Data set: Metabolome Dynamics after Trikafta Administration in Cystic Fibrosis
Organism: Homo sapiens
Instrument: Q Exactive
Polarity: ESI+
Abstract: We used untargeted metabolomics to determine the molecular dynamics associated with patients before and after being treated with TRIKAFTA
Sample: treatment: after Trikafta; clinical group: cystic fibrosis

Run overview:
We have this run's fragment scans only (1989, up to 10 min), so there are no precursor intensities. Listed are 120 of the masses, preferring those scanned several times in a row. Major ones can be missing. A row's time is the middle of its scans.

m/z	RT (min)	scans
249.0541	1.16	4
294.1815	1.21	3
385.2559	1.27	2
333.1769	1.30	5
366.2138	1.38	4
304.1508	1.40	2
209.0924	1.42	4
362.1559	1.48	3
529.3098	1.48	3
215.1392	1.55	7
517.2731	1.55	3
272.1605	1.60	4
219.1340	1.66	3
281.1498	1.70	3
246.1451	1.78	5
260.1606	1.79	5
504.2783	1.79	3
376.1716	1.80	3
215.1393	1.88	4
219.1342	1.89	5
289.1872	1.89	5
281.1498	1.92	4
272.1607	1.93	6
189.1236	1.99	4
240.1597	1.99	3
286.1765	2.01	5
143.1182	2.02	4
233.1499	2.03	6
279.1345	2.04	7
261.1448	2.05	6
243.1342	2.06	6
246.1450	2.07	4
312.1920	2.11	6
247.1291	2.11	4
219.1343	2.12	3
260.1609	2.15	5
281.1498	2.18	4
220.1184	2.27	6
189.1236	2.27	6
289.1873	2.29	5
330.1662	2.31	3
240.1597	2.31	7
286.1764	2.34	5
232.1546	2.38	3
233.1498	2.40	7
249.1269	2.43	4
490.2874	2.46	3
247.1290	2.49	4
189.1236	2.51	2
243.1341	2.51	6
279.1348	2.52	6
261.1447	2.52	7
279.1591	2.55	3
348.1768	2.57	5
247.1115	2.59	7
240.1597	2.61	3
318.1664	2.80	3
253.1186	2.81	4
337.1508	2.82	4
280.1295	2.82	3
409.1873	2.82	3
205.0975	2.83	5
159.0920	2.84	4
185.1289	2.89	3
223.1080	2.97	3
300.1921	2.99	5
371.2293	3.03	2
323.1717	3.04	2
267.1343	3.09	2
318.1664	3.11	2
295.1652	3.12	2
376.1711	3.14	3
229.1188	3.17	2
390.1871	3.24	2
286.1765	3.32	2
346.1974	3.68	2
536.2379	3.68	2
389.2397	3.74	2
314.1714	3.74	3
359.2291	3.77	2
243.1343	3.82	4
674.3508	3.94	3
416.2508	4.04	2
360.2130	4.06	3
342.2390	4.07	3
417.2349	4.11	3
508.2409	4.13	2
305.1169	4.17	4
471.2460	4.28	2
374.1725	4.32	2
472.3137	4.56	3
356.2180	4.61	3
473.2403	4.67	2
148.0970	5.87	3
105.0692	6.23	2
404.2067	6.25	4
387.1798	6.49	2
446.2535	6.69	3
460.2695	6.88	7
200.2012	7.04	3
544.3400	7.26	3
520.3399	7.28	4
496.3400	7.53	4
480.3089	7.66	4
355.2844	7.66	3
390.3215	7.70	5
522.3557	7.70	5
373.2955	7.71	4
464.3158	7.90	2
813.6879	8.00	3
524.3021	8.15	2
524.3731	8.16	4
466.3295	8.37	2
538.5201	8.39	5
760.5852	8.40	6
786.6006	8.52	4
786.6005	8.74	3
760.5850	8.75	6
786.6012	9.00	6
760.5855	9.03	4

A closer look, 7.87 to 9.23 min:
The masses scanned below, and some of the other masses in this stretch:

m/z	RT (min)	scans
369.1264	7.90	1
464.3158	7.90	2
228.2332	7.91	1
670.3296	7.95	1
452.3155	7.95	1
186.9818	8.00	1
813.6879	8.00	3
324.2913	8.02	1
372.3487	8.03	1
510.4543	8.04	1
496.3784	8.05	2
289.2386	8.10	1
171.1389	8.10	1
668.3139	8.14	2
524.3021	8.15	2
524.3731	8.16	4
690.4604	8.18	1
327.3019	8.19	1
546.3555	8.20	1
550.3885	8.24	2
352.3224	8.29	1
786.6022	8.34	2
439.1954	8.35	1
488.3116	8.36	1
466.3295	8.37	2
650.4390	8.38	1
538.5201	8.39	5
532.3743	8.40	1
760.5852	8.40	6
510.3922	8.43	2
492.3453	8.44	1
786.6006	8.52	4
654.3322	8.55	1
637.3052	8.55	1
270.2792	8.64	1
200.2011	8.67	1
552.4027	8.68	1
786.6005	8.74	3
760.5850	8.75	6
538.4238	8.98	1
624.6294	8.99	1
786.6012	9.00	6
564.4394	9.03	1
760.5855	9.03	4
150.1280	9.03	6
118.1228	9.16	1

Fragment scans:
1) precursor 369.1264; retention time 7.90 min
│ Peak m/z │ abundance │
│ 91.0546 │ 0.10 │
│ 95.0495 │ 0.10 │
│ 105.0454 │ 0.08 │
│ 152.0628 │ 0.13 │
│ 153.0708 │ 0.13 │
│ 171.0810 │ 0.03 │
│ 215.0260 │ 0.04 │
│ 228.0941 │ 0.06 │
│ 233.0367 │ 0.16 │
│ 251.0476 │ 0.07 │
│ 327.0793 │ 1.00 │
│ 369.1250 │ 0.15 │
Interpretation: [M+H]+ of C21H21O4P; a weak lead is diphenyl (4-propan-2-ylphenyl) phosphate, CC(C)c1ccc(OP(=O)(Oc2ccccc2)Oc2ccccc2)cc1 or something close to it. Class: Organic phosphoric acids and derivatives.
Fragment ions: 91.0546 = C7H7+; 95.0495 = C6H7O+; 152.0628 = C12H8+•; 153.0708 = C12H9+; 233.0367 = C12H10O3P+; 251.0476 = C12H12O4P+; 327.0793 = C18H16O4P+ loss of C3H6; 369.1250 = precursor

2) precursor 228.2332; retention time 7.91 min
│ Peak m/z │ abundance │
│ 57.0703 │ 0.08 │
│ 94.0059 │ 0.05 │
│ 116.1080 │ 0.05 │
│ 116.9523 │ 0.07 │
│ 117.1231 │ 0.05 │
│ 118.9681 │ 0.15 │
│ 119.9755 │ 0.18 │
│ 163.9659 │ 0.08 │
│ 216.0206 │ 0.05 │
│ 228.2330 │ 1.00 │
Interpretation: Reads as inorganic or metal-containing ion.

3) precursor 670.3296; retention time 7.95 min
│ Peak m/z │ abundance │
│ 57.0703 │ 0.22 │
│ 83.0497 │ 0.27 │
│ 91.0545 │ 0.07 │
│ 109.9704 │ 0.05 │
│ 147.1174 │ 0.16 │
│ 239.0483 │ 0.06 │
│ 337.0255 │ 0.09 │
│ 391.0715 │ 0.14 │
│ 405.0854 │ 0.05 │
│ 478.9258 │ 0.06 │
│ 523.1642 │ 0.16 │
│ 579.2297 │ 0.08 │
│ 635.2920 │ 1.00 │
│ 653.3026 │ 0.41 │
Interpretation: Neutral losses: NH3 to 653.3026, H2O + NH3 to 635.2920. By mass alone: 147.1174 C11H15+, 91.0545 C7H7+, 83.0497 C5H7O+, 57.0703 C4H9+.

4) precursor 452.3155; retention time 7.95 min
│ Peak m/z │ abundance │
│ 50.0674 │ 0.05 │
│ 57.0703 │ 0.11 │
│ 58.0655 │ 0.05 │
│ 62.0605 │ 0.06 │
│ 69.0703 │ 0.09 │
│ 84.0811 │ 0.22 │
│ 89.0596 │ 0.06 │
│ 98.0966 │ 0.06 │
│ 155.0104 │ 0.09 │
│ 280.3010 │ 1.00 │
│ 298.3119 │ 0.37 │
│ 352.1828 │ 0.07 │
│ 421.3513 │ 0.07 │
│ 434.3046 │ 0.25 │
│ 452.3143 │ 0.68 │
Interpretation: Tentatively the lipid LPE O-17:1 (C22H46NO6P, [M+H]+).
Fragment ions: 57.0703 = C4H9+; 58.0655 = C3H8N+; 62.0605 = C2H8NO+; 69.0703 = C5H9+; 84.0811 = C5H10N+; 98.0966 = C6H12N+; 155.0104 = C3H8O5P+; 280.3010 = C19H38N+; 434.3046 = C22H45NO5P+ loss of H2O; 452.3143 = precursor

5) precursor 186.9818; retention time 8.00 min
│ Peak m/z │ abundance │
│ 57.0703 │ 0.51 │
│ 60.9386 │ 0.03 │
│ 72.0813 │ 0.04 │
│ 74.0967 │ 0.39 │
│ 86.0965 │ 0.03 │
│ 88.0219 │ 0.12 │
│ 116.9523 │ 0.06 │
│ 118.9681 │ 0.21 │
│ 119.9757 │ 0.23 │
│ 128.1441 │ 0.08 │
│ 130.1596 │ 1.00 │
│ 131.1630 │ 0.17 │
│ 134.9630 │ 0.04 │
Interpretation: No confident match or formula.

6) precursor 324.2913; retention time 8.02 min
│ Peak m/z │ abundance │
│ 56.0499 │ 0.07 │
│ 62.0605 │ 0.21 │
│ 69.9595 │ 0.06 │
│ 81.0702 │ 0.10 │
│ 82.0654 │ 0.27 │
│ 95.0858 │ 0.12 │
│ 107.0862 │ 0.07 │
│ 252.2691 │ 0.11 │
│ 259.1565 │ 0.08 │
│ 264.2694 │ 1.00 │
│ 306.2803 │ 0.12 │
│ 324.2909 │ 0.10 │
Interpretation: Tentatively the lipid Cer 20:1;O2 (C20H39NO3, [M+H-H2O]+).
Fragment ions: 56.0499 = C3H6N+; 62.0605 = C2H8NO+; 81.0702 = C6H9+; 82.0654 = C5H8N+; 95.0858 = C7H11+; 107.0862 = C8H11+; 252.2691 = C17H34N+ loss of C3H4O2; 264.2694 = C18H34N+ loss of C2H4O2; 306.2803 = C20H36NO+ loss of H2O; 324.2909 = precursor

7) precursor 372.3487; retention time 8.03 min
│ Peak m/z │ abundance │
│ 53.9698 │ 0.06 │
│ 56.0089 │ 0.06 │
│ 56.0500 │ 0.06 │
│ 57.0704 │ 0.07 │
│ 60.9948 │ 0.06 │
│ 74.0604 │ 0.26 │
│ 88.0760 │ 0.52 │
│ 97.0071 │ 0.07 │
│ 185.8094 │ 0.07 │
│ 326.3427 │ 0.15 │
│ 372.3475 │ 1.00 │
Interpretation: Ion formula probably C22H46NO3+.
Ranked candidates for C22H45NO3 [M+H]+: 2-[2-hydroxyethyl(octadecyl)amino]acetic acid, CCCCCCCCCCCCCCCCCCN(CCO)CC(=O)O 38%; none of these 62%
Fragment ions: 56.0500 = C3H6N+; 57.0704 = C4H9+; 74.0604 = C3H8NO+; 88.0760 = C4H10NO+; 326.3427 = C21H44NO+ loss of CH2O2; 372.3475 = precursor

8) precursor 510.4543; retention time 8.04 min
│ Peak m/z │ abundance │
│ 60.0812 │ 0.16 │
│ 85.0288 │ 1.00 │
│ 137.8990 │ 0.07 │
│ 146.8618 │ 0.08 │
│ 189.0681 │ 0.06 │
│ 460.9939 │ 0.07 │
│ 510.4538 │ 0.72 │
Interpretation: Ion formula probably C31H60NO4+. A better scan would help confirm this.
Fragment ions: 60.0812 = C3H10N+; 85.0288 = C4H5O2+; 510.4538 = precursor

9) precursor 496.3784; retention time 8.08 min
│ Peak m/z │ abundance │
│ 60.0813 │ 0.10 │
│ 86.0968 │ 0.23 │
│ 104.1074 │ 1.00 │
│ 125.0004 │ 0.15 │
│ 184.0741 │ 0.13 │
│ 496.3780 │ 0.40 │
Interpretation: Tentatively the lipid LPC O-17:0 (C25H54NO6P, [M+H]+).
Fragment ions: 60.0813 = C3H10N+; 86.0968 = C5H12N+; 104.1074 = C5H14NO+; 125.0004 = C2H6O4P+; 184.0741 = C5H15NO4P+; 496.3780 = precursor

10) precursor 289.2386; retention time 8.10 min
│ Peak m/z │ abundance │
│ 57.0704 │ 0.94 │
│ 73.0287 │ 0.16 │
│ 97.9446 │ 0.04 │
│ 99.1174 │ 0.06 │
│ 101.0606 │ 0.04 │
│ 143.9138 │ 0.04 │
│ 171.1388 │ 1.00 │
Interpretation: [M+H]+ of C16H32O4; best candidate, uncertain: 2-(2-butoxyethoxy)ethyl 2-ethylhexanoate, CCCCOCCOCCOC(=O)C(CC)CCCC. Class: Fatty Acyls.
Ranked candidates for C16H32O4 [M+H]+: 2-(2-butoxyethoxy)ethyl 2-ethylhexanoate, CCCCOCCOCCOC(=O)C(CC)CCCC 52%; none of these 48%
Fragment ions: 57.0704 = C4H9+; 73.0287 = C3H5O2+; 99.1174 = C7H15+; 101.0606 = C5H9O2+; 171.1388 = C10H19O2+

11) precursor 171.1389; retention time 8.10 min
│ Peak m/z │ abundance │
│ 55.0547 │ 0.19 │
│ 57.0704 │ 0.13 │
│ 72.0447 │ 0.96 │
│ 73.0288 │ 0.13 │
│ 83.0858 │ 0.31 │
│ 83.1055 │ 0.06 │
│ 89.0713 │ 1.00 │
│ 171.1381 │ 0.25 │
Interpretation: Ion C10H19O2+, likely [M+H]+ of C10H18O2; structure open.

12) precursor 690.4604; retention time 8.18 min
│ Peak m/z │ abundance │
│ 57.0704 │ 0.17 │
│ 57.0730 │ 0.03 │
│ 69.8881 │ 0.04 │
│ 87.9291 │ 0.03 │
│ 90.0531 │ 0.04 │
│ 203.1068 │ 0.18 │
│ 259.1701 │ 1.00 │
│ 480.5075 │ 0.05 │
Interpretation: By mass alone: 57.0704 C4H9+. Formula candidates: C36H68NO9S+, score 0.11; C39H64NO9+, score 0.08.

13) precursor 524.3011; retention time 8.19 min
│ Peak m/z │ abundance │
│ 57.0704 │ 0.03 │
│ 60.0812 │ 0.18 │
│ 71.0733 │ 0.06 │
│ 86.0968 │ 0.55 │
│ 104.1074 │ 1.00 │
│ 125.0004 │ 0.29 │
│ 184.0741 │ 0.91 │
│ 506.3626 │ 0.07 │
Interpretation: Tentatively the lipid PC 16:1;O (C24H46NO9P, [M+H]+).
Fragment ions: 60.0812 = C3H10N+; 86.0968 = C5H12N+; 104.1074 = C5H14NO+; 125.0004 = C2H6O4P+; 184.0741 = C5H15NO4P+

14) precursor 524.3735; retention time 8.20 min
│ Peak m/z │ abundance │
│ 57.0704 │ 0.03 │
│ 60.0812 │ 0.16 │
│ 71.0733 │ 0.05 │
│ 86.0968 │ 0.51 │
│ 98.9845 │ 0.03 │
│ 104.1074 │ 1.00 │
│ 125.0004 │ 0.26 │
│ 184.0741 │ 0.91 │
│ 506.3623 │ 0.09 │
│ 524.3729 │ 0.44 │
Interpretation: Lipid: LPC 18:0 (C26H54NO7P, [M+H]+).
Fragment ions: 60.0812 = C3H10N+; 86.0968 = C5H12N+; 104.1074 = C5H14NO+; 125.0004 = C2H6O4P+; 184.0741 = C5H15NO4P+; 506.3623 = C26H53NO6P+ loss of H2O; 524.3729 = precursor

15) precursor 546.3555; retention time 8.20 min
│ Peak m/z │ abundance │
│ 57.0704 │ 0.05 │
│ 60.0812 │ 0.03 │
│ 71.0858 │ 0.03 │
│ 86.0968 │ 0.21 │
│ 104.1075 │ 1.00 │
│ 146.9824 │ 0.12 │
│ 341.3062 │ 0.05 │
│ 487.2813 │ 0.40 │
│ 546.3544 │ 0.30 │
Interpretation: Appears at about the same time as scan 14, and together they fit one molecule, C26H54NO7P, as [M+H]+ there and [M+Na]+ here. That would make the ion C26H54NNaO7P+.
Fragment ions: 57.0704 = C4H9+; 86.0968 = C5H12N+; 104.1075 = C5H14NO+; 146.9824 = C2H5NaO4P+; 341.3062 = C21H41O3+; 487.2813 = C23H45NaO7P+ loss of C3H9N; 546.3544 = precursor

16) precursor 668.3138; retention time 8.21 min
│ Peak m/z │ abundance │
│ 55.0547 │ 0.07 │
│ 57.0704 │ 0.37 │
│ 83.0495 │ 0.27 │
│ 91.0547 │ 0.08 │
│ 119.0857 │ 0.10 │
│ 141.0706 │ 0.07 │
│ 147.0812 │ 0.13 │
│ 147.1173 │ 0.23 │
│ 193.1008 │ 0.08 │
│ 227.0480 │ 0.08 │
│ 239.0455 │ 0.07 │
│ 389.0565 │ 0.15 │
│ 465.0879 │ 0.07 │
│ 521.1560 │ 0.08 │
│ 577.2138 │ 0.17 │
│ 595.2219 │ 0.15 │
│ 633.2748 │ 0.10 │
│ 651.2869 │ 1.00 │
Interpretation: Neutral losses: NH3 to 651.2869, H2O + NH3 to 633.2748. By mass alone: 147.1173 C11H15+, 119.0857 C9H11+, 91.0547 C7H7+, 83.0495 C5H7O+, 57.0704 C4H9+, 55.0547 C4H7+.

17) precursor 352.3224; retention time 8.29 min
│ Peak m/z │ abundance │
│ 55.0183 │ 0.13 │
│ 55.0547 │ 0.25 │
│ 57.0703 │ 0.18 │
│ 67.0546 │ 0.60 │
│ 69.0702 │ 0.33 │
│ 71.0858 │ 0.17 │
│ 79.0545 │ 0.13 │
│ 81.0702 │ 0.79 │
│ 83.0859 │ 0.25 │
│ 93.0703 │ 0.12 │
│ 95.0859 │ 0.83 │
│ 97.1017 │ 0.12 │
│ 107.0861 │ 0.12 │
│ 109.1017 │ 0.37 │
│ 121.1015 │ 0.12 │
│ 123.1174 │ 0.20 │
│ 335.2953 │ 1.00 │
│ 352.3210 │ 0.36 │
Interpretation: Tentatively the lipid FA 22:3 (C22H38O2, [M+NH4]+).
Fragment ions: 55.0183 = C3H3O+; 55.0547 = C4H7+; 57.0703 = C4H9+; 67.0546 = C5H7+; 69.0702 = C5H9+; 71.0858 = C5H11+; 79.0545 = C6H7+; 81.0702 = C6H9+; 83.0859 = C6H11+; 93.0703 = C7H9+; 95.0859 = C7H11+; 97.1017 = C7H13+; 107.0861 = C8H11+; 109.1017 = C8H13+; 121.1015 = C9H13+; 123.1174 = C9H15+; 335.2953 = C22H39O2+ loss of NH3; 352.3210 = precursor

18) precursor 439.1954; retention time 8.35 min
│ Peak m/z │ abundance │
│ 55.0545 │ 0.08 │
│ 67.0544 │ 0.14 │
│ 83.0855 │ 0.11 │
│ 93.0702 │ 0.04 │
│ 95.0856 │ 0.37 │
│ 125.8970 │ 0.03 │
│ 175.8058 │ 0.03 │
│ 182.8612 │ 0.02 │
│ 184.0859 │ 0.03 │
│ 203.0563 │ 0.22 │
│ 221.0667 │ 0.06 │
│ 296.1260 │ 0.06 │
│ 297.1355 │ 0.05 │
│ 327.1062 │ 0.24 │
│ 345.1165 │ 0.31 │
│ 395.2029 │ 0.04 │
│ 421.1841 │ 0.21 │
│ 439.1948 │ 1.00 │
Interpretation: Neutral losses: H2O to 421.1841. By mass alone: 95.0856 C7H11+, 93.0702 C7H9+, 83.0855 C6H11+, 67.0544 C5H7+, 55.0545 C4H7+. Formula candidates: C21H28N4NaO5+, score 0.20.

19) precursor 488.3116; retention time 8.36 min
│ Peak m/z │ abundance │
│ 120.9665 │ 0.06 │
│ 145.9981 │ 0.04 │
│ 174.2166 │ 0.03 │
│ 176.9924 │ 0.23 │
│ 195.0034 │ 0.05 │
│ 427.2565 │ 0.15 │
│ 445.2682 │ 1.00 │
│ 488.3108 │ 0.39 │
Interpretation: Likely the lipid LPE O-18:1 (C23H48NO6P, [M+Na]+).
Fragment ions: 145.9981 = C2H6NNaO3P+; 176.9924 = C3H7NaO5P+; 195.0034 = C3H9NaO6P+; 445.2682 = C21H43NaO6P+ loss of C2H5N; 488.3108 = precursor

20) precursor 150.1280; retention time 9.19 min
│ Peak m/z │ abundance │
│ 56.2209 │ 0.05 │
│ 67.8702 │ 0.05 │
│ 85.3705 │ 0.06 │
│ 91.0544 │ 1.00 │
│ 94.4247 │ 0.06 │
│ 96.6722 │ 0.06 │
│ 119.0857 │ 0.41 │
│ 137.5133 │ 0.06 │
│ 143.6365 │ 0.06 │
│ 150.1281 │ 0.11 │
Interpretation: The ion is C10H16N+. Class: Benzene and substituted derivatives.
Fragment ions: 91.0544 = C7H7+ loss of C3H9N; 119.0857 = C9H11+ loss of CH5N; 150.1281 = precursor

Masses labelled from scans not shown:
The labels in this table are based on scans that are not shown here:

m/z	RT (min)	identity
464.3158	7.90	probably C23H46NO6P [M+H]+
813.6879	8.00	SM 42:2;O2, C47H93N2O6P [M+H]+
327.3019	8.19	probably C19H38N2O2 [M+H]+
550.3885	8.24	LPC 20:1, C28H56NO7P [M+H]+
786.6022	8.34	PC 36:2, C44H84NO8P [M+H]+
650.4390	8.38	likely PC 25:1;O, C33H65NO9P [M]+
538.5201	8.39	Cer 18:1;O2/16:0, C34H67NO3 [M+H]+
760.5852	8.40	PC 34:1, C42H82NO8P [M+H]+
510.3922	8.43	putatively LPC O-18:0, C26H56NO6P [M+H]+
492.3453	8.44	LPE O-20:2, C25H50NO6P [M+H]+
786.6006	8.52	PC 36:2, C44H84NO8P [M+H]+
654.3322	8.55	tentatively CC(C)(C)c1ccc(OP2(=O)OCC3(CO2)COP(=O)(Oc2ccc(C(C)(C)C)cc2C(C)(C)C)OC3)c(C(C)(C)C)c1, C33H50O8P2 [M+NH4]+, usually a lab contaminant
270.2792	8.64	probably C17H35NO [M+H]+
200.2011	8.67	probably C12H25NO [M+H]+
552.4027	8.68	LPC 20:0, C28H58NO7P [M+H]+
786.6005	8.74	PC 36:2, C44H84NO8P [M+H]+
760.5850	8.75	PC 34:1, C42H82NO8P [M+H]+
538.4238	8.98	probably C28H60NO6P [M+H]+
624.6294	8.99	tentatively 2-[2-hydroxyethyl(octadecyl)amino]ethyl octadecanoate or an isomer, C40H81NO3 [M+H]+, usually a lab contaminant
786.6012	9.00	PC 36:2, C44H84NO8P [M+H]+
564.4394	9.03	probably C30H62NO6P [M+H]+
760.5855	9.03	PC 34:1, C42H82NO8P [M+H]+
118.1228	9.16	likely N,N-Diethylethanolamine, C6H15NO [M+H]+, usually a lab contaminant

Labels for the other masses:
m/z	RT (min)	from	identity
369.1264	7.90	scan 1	tentatively diphenyl (4-propan-2-ylphenyl) phosphate or an isomer, C21H21O4P [M+H]+, usually a lab contaminant
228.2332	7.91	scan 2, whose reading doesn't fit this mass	no label
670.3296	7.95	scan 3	no label
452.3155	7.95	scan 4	tentatively LPE O-17:1, C22H46NO6P [M+H]+
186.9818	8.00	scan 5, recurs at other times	no label (perhaps background, or a peak's tail)
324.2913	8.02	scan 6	tentatively Cer 20:1;O2, C20H39NO3 [M+H-H2O]+
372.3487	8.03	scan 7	tentatively C22H46NO3+
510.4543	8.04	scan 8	tentatively C31H60NO4+
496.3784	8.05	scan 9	tentatively LPC O-17:0, C25H54NO6P [M+H]+
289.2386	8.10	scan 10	tentatively 2-(2-butoxyethoxy)ethyl 2-ethylhexanoate, C16H32O4 [M+H]+, usually a lab contaminant
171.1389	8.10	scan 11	probably C10H18O2 [M+H]+
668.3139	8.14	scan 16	no label
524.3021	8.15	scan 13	tentatively PC 16:1;O, C24H46NO9P [M+H]+
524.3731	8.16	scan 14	LPC 18:0, C26H54NO7P [M+H]+
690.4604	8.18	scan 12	no label
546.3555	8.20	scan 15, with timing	probably [M+Na]+ of the molecule that gives 524.3731 (LPC 18:0)
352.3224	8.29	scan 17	tentatively FA 22:3, C22H38O2 [M+NH4]+
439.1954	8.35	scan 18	no label
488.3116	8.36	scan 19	likely LPE O-18:1, C23H48NO6P [M+Na]+
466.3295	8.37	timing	probably [M+H]+ of the molecule that gives 488.3116 (likely LPE O-18:1)
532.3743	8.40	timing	probably [M+Na]+ of the molecule that gives 510.3922 (putatively LPC O-18:0)
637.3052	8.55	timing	probably [M+H]+ of the molecule that gives 654.3322 (C33H50O8P2), usually a lab contaminant
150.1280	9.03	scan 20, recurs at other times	C10H16N+ (perhaps background, or a peak's tail)

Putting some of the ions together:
- At 8.16 min, 2 masses probably come from one molecule, LPC 18:0 (C26H54NO7P): 524.3731 [M+H]+ and 546.3555 [M+Na]+.
- At 8.36 min, 2 masses probably come from one molecule, likely LPE O-18:1 (C23H48NO6P): 488.3116 [M+Na]+ and 466.3295 [M+H]+.
- At 8.43 min, 2 masses probably come from one molecule, putatively LPC O-18:0 (C26H56NO6P): 510.3922 [M+H]+ and 532.3743 [M+Na]+.
- At 8.55 min, 2 masses probably come from one molecule, tentatively CC(C)(C)c1ccc(OP2(=O)OCC3(CO2)COP(=O)(Oc2ccc(C(C)(C)C)cc2C(C)(C)C)OC3)c(C(C)(C)C)c1 (C33H50O8P2), usually a lab contaminant: 654.3322 [M+NH4]+ and 637.3052 [M+H]+.